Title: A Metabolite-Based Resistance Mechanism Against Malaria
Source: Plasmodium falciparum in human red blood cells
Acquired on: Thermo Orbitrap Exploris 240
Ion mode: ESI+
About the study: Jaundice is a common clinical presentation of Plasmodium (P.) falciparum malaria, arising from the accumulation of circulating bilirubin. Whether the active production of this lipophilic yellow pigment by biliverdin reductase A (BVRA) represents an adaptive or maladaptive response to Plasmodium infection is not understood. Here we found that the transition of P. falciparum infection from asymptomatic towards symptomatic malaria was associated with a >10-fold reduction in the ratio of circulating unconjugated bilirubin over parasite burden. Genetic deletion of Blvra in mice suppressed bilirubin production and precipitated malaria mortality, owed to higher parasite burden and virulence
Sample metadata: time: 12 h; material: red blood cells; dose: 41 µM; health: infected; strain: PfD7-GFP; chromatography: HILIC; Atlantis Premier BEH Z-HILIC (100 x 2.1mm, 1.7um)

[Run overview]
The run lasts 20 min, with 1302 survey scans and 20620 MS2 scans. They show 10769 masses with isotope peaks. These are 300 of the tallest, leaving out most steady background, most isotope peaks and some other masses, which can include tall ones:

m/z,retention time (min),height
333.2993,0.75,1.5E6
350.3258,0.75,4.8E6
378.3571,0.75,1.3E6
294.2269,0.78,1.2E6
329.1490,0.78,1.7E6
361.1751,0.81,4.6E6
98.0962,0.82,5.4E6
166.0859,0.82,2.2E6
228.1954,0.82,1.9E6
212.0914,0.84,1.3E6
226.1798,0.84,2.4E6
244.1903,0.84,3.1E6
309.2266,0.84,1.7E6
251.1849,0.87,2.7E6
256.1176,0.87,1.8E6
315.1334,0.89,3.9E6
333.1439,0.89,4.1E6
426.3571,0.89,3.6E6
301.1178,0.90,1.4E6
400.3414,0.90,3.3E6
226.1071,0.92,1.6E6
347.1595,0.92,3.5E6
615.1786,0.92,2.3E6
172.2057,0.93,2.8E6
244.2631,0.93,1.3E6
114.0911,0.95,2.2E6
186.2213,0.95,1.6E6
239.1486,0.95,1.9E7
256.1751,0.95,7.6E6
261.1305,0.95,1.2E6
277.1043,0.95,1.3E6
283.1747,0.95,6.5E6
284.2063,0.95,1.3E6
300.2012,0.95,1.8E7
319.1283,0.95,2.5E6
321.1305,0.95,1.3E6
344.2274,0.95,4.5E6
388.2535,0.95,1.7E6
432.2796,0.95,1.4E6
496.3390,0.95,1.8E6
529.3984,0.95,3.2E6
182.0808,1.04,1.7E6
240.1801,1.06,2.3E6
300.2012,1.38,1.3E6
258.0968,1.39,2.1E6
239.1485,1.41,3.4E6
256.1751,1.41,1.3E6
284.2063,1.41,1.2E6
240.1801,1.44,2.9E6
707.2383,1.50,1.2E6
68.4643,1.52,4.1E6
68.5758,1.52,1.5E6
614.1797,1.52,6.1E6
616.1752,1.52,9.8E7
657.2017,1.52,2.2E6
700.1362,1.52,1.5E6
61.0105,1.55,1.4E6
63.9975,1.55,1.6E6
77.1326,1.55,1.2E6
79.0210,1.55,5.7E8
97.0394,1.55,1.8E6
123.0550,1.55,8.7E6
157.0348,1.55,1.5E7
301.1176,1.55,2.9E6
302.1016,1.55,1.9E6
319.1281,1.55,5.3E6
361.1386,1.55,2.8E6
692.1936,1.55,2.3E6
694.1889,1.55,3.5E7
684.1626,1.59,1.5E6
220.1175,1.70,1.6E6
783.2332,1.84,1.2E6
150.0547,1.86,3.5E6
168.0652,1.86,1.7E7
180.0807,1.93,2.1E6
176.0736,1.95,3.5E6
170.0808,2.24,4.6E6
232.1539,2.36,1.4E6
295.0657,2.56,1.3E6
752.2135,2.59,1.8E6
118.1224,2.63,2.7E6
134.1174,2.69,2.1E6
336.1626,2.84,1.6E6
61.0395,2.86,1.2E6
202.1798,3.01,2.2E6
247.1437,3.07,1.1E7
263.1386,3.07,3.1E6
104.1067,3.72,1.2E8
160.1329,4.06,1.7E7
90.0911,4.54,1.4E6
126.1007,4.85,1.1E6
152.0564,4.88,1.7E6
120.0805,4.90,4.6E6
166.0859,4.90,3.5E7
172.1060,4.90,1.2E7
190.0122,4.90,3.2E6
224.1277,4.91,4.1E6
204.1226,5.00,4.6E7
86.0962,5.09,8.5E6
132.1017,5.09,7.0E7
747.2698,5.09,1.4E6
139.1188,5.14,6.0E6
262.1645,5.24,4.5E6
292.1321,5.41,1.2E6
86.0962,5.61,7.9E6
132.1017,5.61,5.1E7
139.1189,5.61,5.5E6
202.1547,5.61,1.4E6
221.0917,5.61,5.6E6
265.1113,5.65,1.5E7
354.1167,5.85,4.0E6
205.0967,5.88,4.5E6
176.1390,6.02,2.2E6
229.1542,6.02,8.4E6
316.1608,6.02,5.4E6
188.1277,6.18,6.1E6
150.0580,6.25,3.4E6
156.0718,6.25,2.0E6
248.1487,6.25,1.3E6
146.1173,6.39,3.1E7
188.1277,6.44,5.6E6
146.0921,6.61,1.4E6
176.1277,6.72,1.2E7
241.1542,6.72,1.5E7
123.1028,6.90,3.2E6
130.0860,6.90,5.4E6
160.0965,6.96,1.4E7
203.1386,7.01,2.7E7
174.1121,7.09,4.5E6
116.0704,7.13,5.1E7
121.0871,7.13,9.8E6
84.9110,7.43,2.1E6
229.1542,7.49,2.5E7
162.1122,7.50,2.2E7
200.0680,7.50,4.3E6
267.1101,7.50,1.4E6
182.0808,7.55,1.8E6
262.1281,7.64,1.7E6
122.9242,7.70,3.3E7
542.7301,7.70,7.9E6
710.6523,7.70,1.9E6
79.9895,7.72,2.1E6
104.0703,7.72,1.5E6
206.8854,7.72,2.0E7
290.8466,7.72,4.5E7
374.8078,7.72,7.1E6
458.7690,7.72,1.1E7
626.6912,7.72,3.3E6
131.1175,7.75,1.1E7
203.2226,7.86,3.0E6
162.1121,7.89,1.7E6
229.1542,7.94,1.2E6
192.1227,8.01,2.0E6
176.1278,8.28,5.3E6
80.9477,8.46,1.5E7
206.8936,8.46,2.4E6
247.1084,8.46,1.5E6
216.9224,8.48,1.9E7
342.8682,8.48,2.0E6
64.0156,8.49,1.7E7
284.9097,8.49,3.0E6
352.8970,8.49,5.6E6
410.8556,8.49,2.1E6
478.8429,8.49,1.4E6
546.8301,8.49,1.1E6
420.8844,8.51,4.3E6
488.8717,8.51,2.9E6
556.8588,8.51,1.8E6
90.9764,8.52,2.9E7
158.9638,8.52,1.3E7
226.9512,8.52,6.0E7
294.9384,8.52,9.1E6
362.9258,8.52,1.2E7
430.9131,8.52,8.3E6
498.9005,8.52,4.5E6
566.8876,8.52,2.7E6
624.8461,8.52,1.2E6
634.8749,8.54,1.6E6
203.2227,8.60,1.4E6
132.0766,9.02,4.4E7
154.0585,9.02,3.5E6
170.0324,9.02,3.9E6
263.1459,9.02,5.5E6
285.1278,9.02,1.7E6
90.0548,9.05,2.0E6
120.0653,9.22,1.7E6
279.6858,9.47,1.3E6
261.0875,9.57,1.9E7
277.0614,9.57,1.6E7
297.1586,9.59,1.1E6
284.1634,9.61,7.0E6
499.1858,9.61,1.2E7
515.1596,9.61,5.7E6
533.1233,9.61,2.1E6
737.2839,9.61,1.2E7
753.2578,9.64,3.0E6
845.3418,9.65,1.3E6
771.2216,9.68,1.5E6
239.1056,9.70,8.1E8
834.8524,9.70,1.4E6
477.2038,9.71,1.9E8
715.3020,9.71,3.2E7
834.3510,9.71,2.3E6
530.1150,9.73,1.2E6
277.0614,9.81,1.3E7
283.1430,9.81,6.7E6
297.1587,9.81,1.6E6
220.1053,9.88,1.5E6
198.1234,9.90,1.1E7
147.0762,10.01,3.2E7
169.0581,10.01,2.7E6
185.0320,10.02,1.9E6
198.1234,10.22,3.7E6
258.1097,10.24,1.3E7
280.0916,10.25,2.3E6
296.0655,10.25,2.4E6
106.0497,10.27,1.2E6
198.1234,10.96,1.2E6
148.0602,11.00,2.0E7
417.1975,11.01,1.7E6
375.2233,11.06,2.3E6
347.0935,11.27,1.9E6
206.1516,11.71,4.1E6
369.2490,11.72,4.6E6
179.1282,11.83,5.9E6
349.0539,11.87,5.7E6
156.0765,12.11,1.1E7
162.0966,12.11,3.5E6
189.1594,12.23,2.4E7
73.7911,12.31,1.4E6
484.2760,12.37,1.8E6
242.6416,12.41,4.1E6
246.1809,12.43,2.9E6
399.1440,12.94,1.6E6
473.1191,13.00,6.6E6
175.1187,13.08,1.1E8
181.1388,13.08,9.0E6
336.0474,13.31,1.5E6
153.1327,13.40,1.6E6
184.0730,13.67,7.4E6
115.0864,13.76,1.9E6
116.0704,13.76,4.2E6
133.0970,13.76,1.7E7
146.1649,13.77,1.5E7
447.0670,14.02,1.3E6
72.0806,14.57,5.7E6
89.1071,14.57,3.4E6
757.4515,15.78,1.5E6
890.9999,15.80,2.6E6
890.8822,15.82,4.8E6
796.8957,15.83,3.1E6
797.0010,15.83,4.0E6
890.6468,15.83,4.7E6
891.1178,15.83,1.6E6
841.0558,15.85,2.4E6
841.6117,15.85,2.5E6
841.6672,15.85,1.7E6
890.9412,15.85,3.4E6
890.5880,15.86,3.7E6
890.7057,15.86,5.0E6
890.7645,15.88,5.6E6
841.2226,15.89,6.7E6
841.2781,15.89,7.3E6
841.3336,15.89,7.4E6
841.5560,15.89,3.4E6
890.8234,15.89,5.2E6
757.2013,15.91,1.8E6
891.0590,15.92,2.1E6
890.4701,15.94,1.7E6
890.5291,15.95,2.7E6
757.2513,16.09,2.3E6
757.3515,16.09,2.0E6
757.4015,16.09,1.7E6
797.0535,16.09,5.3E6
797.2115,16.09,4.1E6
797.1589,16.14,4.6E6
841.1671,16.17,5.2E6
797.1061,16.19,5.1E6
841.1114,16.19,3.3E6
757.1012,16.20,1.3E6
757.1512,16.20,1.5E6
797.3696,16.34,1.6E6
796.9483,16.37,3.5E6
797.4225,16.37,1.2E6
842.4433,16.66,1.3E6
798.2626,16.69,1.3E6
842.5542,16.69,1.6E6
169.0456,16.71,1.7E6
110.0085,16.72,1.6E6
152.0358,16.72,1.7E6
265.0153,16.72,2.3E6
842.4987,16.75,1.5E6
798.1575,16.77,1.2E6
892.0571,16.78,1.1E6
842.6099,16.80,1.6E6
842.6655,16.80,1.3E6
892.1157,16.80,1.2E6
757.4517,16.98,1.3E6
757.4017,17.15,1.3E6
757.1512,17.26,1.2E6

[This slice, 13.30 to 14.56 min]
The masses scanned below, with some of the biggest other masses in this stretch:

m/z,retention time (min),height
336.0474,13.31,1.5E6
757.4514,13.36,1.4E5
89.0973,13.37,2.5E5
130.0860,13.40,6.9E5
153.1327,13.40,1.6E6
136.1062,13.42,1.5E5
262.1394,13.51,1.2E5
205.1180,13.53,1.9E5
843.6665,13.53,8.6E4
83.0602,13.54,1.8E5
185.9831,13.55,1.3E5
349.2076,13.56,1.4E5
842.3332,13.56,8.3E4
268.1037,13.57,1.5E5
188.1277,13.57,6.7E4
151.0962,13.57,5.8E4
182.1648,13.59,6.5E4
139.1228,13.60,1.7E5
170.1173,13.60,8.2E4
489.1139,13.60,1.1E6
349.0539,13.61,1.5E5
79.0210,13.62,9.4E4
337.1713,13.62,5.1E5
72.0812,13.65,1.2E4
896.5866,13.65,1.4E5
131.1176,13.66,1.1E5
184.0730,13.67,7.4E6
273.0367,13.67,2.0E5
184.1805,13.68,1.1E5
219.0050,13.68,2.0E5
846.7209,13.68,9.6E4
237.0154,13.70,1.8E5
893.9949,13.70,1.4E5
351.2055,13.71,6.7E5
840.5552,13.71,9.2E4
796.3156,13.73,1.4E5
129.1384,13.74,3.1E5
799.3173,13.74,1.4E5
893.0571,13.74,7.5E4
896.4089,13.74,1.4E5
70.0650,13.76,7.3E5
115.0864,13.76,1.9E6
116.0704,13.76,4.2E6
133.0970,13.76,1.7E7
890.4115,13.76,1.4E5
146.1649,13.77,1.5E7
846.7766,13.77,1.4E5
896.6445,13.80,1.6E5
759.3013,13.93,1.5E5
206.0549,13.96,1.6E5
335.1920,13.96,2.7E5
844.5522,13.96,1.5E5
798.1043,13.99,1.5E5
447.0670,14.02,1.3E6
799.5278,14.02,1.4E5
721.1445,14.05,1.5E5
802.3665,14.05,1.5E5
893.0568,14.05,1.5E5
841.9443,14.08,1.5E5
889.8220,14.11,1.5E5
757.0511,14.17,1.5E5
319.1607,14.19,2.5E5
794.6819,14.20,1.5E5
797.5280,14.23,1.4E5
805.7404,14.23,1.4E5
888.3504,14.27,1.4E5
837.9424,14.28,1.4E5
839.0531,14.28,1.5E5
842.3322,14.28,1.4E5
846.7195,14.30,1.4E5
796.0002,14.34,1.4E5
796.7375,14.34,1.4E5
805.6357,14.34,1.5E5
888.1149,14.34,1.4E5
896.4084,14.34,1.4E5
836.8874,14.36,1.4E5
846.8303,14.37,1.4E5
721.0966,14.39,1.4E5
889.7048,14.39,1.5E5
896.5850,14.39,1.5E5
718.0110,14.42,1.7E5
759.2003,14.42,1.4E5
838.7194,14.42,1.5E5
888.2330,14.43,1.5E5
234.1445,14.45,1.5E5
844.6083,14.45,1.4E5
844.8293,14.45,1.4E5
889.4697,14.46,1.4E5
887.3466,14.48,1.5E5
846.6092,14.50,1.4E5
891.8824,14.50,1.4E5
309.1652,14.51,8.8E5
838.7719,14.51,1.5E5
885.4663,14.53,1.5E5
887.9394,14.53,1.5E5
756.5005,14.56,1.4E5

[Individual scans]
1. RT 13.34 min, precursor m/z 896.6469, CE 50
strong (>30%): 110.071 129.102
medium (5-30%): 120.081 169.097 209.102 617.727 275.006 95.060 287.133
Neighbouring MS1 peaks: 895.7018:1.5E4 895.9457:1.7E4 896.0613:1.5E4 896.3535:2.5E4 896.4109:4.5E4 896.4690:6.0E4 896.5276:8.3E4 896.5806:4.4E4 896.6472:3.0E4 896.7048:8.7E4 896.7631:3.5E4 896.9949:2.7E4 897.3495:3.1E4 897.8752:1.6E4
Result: By mass alone: 169.097 C8H13N2O2+, 129.102 C6H13N2O+, 120.081 C8H10N+, 110.071 C5H8N3+, 95.060 C5H7N2+. Commonly read as 120.081 (phenylalanine immonium), 110.071 (histidine immonium), though other structures fit. The spectrum may be mixed.

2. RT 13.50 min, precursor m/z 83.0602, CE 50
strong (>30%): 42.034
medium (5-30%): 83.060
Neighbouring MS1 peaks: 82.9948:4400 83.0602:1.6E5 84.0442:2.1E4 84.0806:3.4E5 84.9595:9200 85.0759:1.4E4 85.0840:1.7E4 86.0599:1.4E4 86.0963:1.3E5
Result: The ion is C4H7N2+. This scan alone may not settle the call. Confidence 0.98.
Peak assignments: 83.060 precursor; 42.034 C2H4N+ (C2H3N lost)

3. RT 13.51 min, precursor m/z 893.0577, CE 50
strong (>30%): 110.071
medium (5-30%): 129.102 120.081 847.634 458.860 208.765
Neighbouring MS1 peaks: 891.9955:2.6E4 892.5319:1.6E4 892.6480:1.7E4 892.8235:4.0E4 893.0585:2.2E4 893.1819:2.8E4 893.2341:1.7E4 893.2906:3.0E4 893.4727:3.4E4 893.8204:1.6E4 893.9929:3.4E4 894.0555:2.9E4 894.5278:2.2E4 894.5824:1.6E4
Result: By mass alone: 129.102 C6H13N2O+, 120.081 C8H10N+, 110.071 C5H8N3+. Commonly read as 120.081 (phenylalanine immonium), 110.071 (histidine immonium), though other structures fit. The spectrum may be mixed.

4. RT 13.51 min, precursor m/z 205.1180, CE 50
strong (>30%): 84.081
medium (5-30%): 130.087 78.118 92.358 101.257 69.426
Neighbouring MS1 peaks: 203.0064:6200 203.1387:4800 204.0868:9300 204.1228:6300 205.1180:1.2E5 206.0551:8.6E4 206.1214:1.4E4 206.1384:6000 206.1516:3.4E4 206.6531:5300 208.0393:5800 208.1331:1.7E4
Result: Likely formula C8H16N2O4 ([M+H]+, ion C8H17N2O4+). Confidence 1.00.
Ranked candidates for C8H16N2O4 [M+H]+: CML - carboxymethyl lysine, NC(CCCCNCC(=O)O)C(=O)O 28%; none of these 72%
Peak assignments: 130.087 C6H12NO2+ (C2H5NO2 lost); 84.081 C5H10N+

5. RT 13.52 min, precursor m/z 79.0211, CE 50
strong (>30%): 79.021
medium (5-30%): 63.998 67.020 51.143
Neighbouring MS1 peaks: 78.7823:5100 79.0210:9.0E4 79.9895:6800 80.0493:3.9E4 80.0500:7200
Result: [M+H]+ of C2H6OS, probably Dimethyl sulfoxide, C[S+](C)[O-]. This scan alone may not settle the call. Confidence 0.84.
Ranked candidates for C2H6OS [M+H]+: Dimethyl sulfoxide, C[S+](C)[O-] 84%; none of these 16%

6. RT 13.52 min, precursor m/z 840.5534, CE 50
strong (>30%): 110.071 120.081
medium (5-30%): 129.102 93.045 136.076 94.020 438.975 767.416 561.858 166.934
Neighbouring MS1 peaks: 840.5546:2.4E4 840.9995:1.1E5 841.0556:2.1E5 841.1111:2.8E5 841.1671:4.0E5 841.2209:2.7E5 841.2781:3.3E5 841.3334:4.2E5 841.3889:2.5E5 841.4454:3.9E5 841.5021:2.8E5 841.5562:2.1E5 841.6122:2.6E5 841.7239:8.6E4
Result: By mass alone: 136.076 C8H10NO+, 129.102 C6H13N2O+, 120.081 C8H10N+, 110.071 C5H8N3+, 93.045 C5H5N2+. Commonly read as 120.081 (phenylalanine immonium), 110.071 (histidine immonium), though other structures fit. The spectrum may be mixed.

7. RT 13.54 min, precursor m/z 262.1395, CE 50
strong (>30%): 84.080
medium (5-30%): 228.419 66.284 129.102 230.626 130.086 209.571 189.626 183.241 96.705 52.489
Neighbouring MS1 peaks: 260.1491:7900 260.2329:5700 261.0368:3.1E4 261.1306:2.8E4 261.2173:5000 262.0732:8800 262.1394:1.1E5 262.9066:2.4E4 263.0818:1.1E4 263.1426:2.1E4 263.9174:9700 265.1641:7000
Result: Likely formula C10H19N3O5 ([M+H]+, ion C10H20N3O5+). Much of the strong signal is not assigned to this ion.

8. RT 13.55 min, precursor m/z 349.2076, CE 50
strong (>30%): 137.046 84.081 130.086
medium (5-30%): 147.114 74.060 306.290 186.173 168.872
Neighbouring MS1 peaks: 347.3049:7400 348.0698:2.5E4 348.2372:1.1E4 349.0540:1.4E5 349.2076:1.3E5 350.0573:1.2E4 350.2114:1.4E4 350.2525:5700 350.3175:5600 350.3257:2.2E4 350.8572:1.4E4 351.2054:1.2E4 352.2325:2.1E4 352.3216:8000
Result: Likely formula C14H28N4O6 ([M+H]+, ion C14H29N4O6+). Confidence 0.88. The spectrum may be mixed.
Ranked candidates for C14H28N4O6 [M+H]+: Thr-Thr-Lys, CC(O)C(N)C(=O)NC(C(=O)NC(CCCCN)C(=O)O)C(C)O 43%; none of these 57%
Peak assignments: 137.046 C5H5N4O+; 130.086 C6H12NO2+; 84.081 C5H10N+; 74.060 C3H8NO+

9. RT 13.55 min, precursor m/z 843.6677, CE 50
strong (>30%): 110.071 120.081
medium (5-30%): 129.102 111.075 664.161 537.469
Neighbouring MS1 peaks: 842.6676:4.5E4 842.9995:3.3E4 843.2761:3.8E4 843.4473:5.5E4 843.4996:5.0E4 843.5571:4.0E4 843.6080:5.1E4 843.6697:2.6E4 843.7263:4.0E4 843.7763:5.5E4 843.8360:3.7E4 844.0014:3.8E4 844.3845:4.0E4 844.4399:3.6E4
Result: By mass alone: 129.102 C6H13N2O+, 120.081 C8H10N+, 110.071 C5H8N3+. Commonly read as 120.081 (phenylalanine immonium), 110.071 (histidine immonium), though other structures fit. The spectrum may be mixed.

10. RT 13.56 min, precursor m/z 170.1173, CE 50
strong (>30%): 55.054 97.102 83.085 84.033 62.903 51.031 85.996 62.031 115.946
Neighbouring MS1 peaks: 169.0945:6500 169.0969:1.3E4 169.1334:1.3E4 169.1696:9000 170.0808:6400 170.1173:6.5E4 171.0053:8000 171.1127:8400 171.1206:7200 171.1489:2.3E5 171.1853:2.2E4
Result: The ion is C9H16NO2+. Much of the strong signal is not assigned to this ion.

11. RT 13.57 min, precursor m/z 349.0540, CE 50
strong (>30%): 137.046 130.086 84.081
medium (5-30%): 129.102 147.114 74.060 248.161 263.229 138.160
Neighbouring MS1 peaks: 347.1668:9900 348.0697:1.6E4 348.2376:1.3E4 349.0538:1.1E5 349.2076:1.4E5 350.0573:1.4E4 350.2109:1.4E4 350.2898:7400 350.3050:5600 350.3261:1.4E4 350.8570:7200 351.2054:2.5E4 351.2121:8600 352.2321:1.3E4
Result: [M+H]+ of C10H13N4O8P; best candidate, uncertain: Inosine-5'-monophosphate, O=c1nc[nH]c2c1ncn2C1OC(COP(=O)(O)O)C(O)C1O. Confidence 0.52. The spectrum may be mixed.
Ranked candidates for C10H13N4O8P [M+H]+: Inosine-5'-monophosphate, O=c1nc[nH]c2c1ncn2C1OC(COP(=O)(O)O)C(O)C1O 52%; Inosine 2'-phosphate, O=c1nc[nH]c2c1ncn2C1OC(CO)C(O)C1OP(=O)(O)O 8%; O=P(O)(O)OCC1OC(Oc2ncnc3nc[nH]c23)C(O)C1O 5%; inosine 3'-monophosphate, O=P(O)(O)OC1C(CO)OC(n2cnc3c(O)ncnc32)C1O 3%; none of these 32%
Peak assignments: 137.046 C5H5N4O+; 130.086 C6H12NO2+; 84.081 C5H10N+; 74.060 C3H8NO+

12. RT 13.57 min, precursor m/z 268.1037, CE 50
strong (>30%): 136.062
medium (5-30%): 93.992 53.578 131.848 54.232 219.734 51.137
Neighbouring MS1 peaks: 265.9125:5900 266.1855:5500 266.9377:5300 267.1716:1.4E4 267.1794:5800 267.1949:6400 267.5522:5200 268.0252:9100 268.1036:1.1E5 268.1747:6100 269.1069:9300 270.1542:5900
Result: The ion is C10H14N5O4+. Confidence 0.95.
Ranked candidates for C10H13N5O4 [M+H]+: 2-(hydroxymethyl)-5-(2-imino-1H-purin-9-yl)oxolane-3,4-diol, N=c1nc2c(c[nH]1)ncn2C1OC(CO)C(O)C1O 15%; Adenosine, Nc1ncnc2c1ncn2C1OC(CO)C(O)C1O 5%; 2-(6-aminopurin-9-yl)oxane-3,4,5-triol, Nc1ncnc2c1ncn2C1OCC(O)C(O)C1O 4%; none of these 76%
Peak assignments: 136.062 C5H6N5+; 93.992 C4NO2+

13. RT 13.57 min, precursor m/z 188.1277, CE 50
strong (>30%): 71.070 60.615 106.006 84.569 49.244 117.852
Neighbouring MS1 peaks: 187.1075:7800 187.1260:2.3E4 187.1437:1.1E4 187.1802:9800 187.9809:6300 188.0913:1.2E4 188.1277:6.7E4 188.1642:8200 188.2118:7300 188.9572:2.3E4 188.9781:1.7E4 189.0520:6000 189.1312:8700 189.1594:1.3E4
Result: Tentative composition C9H18NO3+. Much of the strong signal is not assigned to this ion.

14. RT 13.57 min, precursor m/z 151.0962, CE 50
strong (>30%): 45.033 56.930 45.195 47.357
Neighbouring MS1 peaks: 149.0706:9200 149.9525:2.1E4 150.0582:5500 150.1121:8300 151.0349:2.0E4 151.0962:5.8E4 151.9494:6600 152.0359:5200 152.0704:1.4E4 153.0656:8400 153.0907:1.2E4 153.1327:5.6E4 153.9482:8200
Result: The ion is C6H15O4+. This scan alone may not settle the call. Much of the strong signal is not assigned to this ion.

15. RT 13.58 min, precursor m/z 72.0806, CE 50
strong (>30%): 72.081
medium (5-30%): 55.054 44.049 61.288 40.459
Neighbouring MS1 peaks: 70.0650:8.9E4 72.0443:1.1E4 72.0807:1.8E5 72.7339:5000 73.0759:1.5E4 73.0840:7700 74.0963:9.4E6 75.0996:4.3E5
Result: Likely formula C4H9N ([M+H]+, ion C4H10N+). Confidence 0.88.
Ranked candidates for C4H9N [M+H]+: Pyrrolidine, C1CCNC1 18%; butan-1-imine, CCCC=N 3%; none of these 79%
Peak assignments: 72.081 precursor; 55.054 C4H7+ (NH3 lost); 44.049 C2H6N+ (C2H4 lost)

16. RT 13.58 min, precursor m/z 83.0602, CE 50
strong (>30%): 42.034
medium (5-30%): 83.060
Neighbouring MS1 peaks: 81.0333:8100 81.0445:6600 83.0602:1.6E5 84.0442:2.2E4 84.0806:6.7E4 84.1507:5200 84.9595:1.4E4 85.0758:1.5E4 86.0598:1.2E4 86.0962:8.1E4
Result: The ion is C4H7N2+. This scan alone may not settle the call. Confidence 0.98.
Peak assignments: 83.060 precursor; 42.034 C2H4N+ (C2H3N lost)

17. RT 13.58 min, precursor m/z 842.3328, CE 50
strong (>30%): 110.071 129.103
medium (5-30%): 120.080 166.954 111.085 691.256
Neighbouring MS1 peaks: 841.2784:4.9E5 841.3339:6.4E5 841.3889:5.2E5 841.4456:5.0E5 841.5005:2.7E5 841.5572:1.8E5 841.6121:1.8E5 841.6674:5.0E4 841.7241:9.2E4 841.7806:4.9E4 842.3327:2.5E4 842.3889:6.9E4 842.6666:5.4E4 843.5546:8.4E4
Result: By mass alone: 120.080 C8H10N+, 110.071 C5H8N3+. Commonly read as 120.080 (phenylalanine immonium), 110.071 (histidine immonium), though other structures fit. The spectrum may be mixed.

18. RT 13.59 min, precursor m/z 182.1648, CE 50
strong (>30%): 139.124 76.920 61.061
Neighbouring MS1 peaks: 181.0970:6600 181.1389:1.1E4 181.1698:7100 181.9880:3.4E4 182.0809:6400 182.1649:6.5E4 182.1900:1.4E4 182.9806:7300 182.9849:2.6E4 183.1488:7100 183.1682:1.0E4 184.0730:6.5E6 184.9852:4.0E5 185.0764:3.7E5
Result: Tentative composition C10H20N3+. This scan alone may not settle the call. Much of the strong signal is not assigned to this ion.

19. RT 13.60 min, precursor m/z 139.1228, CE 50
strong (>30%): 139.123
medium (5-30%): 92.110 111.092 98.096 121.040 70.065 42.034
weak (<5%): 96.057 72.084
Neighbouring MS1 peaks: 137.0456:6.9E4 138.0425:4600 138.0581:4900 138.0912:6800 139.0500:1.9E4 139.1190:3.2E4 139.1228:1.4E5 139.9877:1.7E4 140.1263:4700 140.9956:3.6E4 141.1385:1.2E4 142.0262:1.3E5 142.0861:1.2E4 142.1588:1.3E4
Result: The ion is C8H15N2+. Confidence 0.99.
Peak assignments: 139.123 precursor; 111.092 C6H11N2+ (C2H4 lost); 98.096 C6H12N+ (C2H3N lost); 70.065 C4H8N+ (C4H7N lost); 42.034 C2H4N+ (C6H11N lost)

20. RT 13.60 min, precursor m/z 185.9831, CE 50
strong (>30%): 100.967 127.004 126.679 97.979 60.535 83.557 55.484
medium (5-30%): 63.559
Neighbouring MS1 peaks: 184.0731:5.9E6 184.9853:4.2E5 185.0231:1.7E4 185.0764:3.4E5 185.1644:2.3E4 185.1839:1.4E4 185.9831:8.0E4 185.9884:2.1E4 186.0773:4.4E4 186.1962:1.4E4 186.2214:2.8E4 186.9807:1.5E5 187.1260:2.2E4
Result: Reads as inorganic or metal-containing ion. This scan alone may not settle the call. Confidence 0.78. The spectrum may be mixed.

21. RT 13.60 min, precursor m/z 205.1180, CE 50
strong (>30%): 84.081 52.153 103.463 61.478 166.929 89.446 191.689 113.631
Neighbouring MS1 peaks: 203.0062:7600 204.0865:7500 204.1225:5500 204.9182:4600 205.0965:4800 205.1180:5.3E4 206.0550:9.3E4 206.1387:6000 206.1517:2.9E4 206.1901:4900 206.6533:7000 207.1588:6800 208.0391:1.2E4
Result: The ion is C8H17N2O4+. This scan alone may not settle the call. Much of the strong signal is not assigned to this ion.

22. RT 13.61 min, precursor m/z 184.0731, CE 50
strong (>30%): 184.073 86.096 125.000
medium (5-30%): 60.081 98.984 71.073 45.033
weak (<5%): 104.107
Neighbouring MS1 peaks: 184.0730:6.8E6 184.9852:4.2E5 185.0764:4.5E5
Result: The ion is C5H15NO4P+. May be an in-source fragment. Confidence 1.00.
Peak assignments: 184.073 precursor; 125.000 C2H6O4P+ (C3H9N lost); 104.107 C5H14NO+ (HPO3 lost); 98.984 H4O4P+ (C5H11N lost); 86.096 C5H12N+ (H3PO4 lost); 60.081 C3H10N+; 45.033 C2H5O+

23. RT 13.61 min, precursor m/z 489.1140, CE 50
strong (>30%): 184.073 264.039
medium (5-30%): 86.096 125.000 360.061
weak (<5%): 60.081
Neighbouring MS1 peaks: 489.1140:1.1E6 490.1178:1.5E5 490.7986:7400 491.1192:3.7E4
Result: [M]+, C14H27N4O11P2, C[N+](C)(C)CCOP(=O)(O)OP(=O)(O)OCC1OC(n2ccc(N)nc2=O)C(O)C1O, Citicoline [level 2]. Belongs to Nucleosides, nucleotides, and analogues > Pyrimidine nucleotides.
Peak assignments: 360.061 C10H20NO9P2+; 184.073 C5H15NO4P+ phosphocholine head group; 125.000 C2H6O4P+; 86.096 C5H12N+; 60.081 C3H10N+ protonated trimethylamine

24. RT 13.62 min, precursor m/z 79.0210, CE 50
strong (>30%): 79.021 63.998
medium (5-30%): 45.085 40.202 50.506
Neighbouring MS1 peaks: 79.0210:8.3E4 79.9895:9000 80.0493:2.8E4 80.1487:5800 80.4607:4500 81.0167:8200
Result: The ion is C2H7OS+. This scan alone may not settle the call.

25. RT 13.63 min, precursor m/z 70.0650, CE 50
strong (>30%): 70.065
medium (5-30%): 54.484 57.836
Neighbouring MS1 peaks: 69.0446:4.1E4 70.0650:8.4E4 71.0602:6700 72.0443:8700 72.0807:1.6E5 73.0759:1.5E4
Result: The ion is C4H8N+. May be an in-source fragment.

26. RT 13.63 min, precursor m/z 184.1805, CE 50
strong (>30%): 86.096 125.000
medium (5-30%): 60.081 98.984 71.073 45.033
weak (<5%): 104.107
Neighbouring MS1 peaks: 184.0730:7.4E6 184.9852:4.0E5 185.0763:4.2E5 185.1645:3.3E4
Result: Tentative composition C10H22N3+. Confidence 0.84. The spectrum may be mixed.
Peak assignments: 86.096 C5H12N+ (C5H10N2 lost); 60.081 C3H10N+

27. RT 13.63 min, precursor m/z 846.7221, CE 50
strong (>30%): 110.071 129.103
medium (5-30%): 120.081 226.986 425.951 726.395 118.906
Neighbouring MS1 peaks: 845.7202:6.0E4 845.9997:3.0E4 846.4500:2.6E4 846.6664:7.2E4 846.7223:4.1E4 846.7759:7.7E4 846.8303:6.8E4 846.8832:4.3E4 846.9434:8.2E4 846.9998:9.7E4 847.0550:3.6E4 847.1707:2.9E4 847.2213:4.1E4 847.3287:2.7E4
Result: By mass alone: 120.081 C8H10N+, 110.071 C5H8N3+. Commonly read as 120.081 (phenylalanine immonium), 110.071 (histidine immonium), though other structures fit. The spectrum may be mixed.

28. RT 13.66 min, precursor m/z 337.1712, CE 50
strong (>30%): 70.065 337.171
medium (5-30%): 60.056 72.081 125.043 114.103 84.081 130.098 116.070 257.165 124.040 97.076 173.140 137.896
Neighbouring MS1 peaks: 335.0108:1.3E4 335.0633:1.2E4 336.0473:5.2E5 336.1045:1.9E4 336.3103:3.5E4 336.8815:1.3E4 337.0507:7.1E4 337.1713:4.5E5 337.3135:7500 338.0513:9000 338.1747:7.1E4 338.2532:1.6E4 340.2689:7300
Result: Likely formula C12H24N4O7 ([M+H]+, ion C12H25N4O7+). Confidence 0.91.
Ranked candidates for C12H24N4O7 [M+H]+: NC(N)=NCCCC(NCC(=O)C(O)C(O)C(O)CO)C(=O)O 4%; N2-Fructopyranosylarginine, N=C(N)NCCCC(NCC1(O)OCC(O)C(O)C1O)C(=O)O 4%; NC(N)=NCCCC(N)C(=O)OCC1OC(O)C(O)C(O)C1O 4%; none of these 88%
Peak assignments: 337.171 precursor; 173.140 C7H17N4O+; 130.098 C5H12N3O+; 124.040 C6H6NO2+; 116.070 C5H10NO2+; 114.103 C5H12N3+; 97.076 C5H9N2+; 84.081 C5H10N+; 72.081 C4H10N+; 70.065 C4H8N+

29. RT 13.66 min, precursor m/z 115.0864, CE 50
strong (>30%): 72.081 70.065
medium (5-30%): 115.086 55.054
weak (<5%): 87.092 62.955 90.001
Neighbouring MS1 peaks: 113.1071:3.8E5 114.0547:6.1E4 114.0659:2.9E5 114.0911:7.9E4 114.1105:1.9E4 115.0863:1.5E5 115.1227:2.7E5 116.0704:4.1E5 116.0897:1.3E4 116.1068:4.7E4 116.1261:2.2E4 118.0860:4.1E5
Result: Likely formula C5H10N2O ([M+H]+, ion C5H11N2O+). Confidence 0.89. The spectrum may be mixed.
Peak assignments: 115.086 precursor; 87.092 C4H11N2+ (CO lost); 72.081 C4H10N+ (HNCO lost); 70.065 C4H8N+ (CH3NO lost); 55.054 C4H7+ (CH4N2O lost)

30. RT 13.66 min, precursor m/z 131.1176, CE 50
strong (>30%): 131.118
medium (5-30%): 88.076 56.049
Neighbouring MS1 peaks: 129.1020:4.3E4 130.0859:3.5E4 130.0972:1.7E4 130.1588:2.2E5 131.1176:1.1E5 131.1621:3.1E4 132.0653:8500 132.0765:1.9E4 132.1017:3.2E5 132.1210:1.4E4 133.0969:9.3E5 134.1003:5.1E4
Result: Likely formula C6H14N2O ([M+H]+, ion C6H15N2O+). This scan alone may not settle the call. Confidence 0.85.
Ranked candidates for C6H14N2O [M+H]+: 2-[2-(aziridin-1-yl)ethylamino]ethanol, OCCNCCN1CC1 14%; 1-Piperazineethanol, OCCN1CCNCC1 6%; none of these 80%
Peak assignments: 131.118 precursor; 88.076 C4H10NO+ (C2H5N lost); 56.049 C3H6N+ (C3H9NO lost)

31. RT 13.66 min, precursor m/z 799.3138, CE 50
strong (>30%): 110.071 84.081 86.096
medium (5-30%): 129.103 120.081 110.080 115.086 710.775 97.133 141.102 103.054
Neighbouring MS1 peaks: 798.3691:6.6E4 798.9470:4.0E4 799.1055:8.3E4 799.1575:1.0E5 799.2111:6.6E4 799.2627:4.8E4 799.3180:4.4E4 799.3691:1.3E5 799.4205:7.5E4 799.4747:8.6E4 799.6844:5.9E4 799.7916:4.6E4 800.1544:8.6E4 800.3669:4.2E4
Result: By mass alone: 141.102 C7H13N2O+, 129.103 C6H13N2O+, 120.081 C8H10N+, 115.086 C5H11N2O+, 110.071 C5H8N3+, 103.054 C8H7+, 86.096 C5H12N+, 84.081 C5H10N+. Commonly read as 120.081 (phenylalanine immonium), 110.071 (histidine immonium), 86.096 (leucine or isoleucine immonium), though other structures fit. The spectrum may be mixed.

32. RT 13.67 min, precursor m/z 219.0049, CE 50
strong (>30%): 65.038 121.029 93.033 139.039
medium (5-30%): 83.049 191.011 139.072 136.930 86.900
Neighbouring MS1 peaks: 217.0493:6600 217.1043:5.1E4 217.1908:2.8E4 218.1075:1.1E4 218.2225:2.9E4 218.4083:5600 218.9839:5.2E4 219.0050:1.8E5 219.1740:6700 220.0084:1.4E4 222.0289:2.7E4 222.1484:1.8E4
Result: The ion is C7H8O6P+. Confidence 0.99.
Peak assignments: 139.039 C7H7O3+ (HPO3 lost); 121.029 C7H5O2+ (H3PO4 lost); 93.033 C6H5O+; 83.049 C5H7O+; 65.038 C5H5+

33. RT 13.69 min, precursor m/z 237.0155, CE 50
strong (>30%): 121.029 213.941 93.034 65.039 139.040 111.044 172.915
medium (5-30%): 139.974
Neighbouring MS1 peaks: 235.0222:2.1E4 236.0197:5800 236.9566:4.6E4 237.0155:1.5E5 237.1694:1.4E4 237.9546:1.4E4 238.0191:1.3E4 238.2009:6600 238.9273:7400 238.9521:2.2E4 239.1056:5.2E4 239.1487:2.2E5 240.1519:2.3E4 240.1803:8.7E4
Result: The ion is C7H10O7P+. Confidence 0.98.
Ranked candidates: shikimate-3-phosphate, O=C(O)C1=CC(OP(=O)(O)O)C(O)C(O)C1 as [M+H-H2O]+ 24%; O=C1C=C(COP(=O)(O)O)C(O)C2OC12 as [M+H]+ (in silico) 5%; none of these 71%
Peak assignments: 139.040 C7H7O3+ (H3PO4 lost); 121.029 C7H5O2+; 111.044 C6H7O2+; 93.034 C6H5O+; 65.039 C5H5+

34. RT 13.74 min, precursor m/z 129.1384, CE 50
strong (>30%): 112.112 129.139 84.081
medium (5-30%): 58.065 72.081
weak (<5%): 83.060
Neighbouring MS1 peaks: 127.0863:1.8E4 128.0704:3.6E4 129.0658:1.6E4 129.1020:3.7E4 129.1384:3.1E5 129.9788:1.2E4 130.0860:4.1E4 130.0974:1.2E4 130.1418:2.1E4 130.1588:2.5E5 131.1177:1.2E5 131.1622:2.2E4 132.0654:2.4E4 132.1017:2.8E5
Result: The ion is C7H17N2+. Confidence 1.00. Class: Organonitrogen compounds. May be an in-source fragment.
Peak assignments: 129.139 precursor; 112.112 C7H14N+ (NH3 lost); 84.081 C5H10N+ (C2H7N lost); 72.081 C4H10N+ (C3H7N lost); 58.065 C3H8N+ (C4H9N lost)

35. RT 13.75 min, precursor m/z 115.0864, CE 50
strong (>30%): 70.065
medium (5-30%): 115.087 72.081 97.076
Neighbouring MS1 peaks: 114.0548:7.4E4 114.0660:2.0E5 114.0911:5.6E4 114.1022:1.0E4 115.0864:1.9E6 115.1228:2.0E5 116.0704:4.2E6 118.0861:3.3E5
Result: The ion is C5H11N2O+. Confidence 1.00.
Ranked candidates: 3-aminopiperidin-2-one, NC1CCCNC1=O as [M+H]+ 34%; Ornithine, NCCCC(N)C(=O)O as [M+H-H2O]+ 28%; prolinamide, NC(=O)C1CCCN1 as [M+H]+ 7%; none of these 31%
Peak assignments: 115.087 precursor; 97.076 C5H9N2+ (H2O lost); 72.081 C4H10N+ (HNCO lost); 70.065 C4H8N+ (CH3NO lost)

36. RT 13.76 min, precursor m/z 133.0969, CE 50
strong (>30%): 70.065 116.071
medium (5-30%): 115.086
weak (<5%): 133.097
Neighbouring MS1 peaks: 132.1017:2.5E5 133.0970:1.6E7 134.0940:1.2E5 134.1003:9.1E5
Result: [M+H]+ of C5H12N2O2, probably Ornithine, NCCCC(N)C(=O)O. Confidence 0.83.
Ranked candidates for C5H12N2O2 [M+H]+: Ornithine, NCCCC(N)C(=O)O 83%; none of these 17%
Peak assignments: 133.097 precursor; 116.071 C5H10NO2+ (NH3 lost); 115.086 C5H11N2O+ (H2O lost); 70.065 C4H8N+ (CH5NO2 lost)

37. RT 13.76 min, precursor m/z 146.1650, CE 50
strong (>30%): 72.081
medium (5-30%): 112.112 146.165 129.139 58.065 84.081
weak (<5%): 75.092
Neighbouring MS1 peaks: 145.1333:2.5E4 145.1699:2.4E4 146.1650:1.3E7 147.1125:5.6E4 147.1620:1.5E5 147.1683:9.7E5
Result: [M+H]+, C7H19N3, N(CCCN)CCCCN, spermidine [level 2]. Class: Organic nitrogen compounds > Organonitrogen compounds.
Peak assignments: 146.165 precursor; 129.139 C7H17N2+ (NH3 lost); 75.092 C3H11N2+ (C4H9N lost); 72.081 C4H10N+ (piece *CCCCN); 58.065 C3H8N+ (C4H12N2 lost)

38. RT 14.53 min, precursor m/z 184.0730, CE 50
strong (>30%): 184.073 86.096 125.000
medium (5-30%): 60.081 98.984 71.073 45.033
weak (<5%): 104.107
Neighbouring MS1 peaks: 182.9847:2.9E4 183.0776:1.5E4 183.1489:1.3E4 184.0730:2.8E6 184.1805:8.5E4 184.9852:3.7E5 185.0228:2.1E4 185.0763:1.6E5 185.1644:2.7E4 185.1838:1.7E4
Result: The ion is C5H15NO4P+. Confidence 1.00.
Peak assignments: 184.073 precursor; 125.000 C2H6O4P+ (C3H9N lost); 104.107 C5H14NO+ (HPO3 lost); 98.984 H4O4P+ (C5H11N lost); 86.096 C5H12N+ (H3PO4 lost); 60.081 C3H10N+; 45.033 C2H5O+

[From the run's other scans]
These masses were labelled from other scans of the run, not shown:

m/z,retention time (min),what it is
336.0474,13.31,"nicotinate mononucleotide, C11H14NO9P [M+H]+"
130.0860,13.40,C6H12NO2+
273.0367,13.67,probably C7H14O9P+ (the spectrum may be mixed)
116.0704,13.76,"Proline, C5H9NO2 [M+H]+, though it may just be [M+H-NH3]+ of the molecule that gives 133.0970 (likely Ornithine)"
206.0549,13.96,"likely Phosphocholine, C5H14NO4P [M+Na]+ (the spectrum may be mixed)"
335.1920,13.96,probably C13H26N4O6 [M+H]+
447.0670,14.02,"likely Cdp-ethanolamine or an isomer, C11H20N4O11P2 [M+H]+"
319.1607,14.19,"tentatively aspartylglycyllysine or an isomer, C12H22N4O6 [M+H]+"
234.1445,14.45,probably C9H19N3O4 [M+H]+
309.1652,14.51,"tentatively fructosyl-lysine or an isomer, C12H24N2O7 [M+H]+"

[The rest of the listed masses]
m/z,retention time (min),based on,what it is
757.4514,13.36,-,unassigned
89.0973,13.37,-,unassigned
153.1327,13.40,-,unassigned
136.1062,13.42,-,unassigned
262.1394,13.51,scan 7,probably C10H19N3O5 [M+H]+ (the spectrum may be mixed)
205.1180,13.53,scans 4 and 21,probably C8H16N2O4 [M+H]+
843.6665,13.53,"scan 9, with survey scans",probably an isotope peak of 843.3280
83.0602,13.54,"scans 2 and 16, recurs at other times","probably C4H7N2+ (perhaps background, or a peak's tail)"
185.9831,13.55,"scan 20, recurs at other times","probably an inorganic or metal-containing ion (perhaps background, or a peak's tail)"
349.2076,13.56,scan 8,probably C14H28N4O6 [M+H]+ (the spectrum may be mixed)
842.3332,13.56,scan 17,unassigned
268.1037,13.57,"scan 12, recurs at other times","C10H14N5O4+ (perhaps background, or a peak's tail)"
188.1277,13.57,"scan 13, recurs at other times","tentatively C9H18NO3+ (the spectrum may be mixed) (perhaps background, or a peak's tail)"
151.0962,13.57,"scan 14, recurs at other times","probably C6H15O4+ (the spectrum may be mixed) (perhaps background, or a peak's tail)"
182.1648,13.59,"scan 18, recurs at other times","tentatively C10H20N3+ (the spectrum may be mixed) (perhaps background, or a peak's tail)"
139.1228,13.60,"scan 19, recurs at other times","C8H15N2+ (perhaps background, or a peak's tail)"
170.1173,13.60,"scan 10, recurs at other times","probably C9H16NO2+ (the spectrum may be mixed) (perhaps background, or a peak's tail)"
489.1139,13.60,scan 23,"putatively Citicoline, C14H27N4O11P2 [M]+"
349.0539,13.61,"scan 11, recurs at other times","tentatively Inosine-5'-monophosphate, C10H13N4O8P [M+H]+ (the spectrum may be mixed) (perhaps background, or a peak's tail)"
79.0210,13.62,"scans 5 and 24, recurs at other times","likely Dimethyl sulfoxide, C2H6OS [M+H]+, usually a lab contaminant (perhaps background, or a peak's tail)"
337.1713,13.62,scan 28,probably C12H24N4O7 [M+H]+
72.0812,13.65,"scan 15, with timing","C4H10N+, probably an in-source fragment of the molecule that gives 337.1713 (C12H24N4O7)"
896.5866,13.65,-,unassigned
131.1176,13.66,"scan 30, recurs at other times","probably C6H14N2O [M+H]+ (perhaps background, or a peak's tail)"
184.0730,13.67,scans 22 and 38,C5H15NO4P+
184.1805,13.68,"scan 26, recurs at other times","tentatively C10H22N3+ (the spectrum may be mixed) (perhaps background, or a peak's tail)"
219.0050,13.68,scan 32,C7H8O6P+
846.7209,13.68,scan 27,unassigned
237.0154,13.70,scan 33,C7H10O7P+
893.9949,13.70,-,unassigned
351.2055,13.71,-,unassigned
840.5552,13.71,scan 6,unassigned
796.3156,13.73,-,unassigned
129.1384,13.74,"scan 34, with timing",probably [M+H-NH3]+ of the molecule that gives 146.1649 (putatively spermidine)
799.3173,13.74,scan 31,unassigned
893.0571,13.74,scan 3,unassigned
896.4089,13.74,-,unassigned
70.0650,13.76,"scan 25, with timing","C4H8N+, probably an in-source fragment of the molecule that gives 133.0970 (likely Ornithine)"
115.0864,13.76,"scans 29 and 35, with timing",probably [M+H-H2O]+ of the molecule that gives 133.0970 (likely Ornithine)
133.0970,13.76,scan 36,"likely Ornithine, C5H12N2O2 [M+H]+"
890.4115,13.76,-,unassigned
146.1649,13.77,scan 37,"putatively spermidine, C7H19N3 [M+H]+"
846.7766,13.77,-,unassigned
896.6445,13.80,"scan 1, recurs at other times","unassigned (perhaps background, or a peak's tail)"
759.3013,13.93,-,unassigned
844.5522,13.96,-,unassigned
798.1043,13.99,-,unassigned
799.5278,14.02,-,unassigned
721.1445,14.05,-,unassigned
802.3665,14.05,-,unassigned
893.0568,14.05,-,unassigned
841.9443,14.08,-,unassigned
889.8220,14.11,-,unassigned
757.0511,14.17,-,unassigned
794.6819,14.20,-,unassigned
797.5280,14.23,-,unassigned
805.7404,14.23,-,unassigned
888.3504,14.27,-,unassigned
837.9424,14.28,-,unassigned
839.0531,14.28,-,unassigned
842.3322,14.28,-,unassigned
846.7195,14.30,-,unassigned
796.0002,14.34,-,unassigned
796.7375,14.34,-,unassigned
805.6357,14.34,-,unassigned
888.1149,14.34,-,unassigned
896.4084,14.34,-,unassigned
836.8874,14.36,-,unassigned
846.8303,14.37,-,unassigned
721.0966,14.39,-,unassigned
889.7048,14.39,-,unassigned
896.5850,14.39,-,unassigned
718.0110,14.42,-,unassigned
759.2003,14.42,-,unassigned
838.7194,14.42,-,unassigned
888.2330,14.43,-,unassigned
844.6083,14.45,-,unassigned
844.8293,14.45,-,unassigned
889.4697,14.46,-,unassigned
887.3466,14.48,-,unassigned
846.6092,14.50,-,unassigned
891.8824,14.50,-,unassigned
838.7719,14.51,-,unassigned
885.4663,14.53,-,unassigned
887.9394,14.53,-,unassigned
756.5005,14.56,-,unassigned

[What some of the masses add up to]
- At 13.62 min, 2 masses probably come from one molecule, C12H24N4O7: 337.1713 [M+H]+ and 72.0812 fragment.
- At 13.76 min, 3 masses probably come from one molecule, likely Ornithine (C5H12N2O2): 133.0970 [M+H]+, 115.0864 [M+H-H2O]+ and 70.0650 fragment.
- At 13.77 min, 2 masses probably come from one molecule, putatively spermidine (C7H19N3): 146.1649 [M+H]+ and 129.1384 [M+H-NH3]+.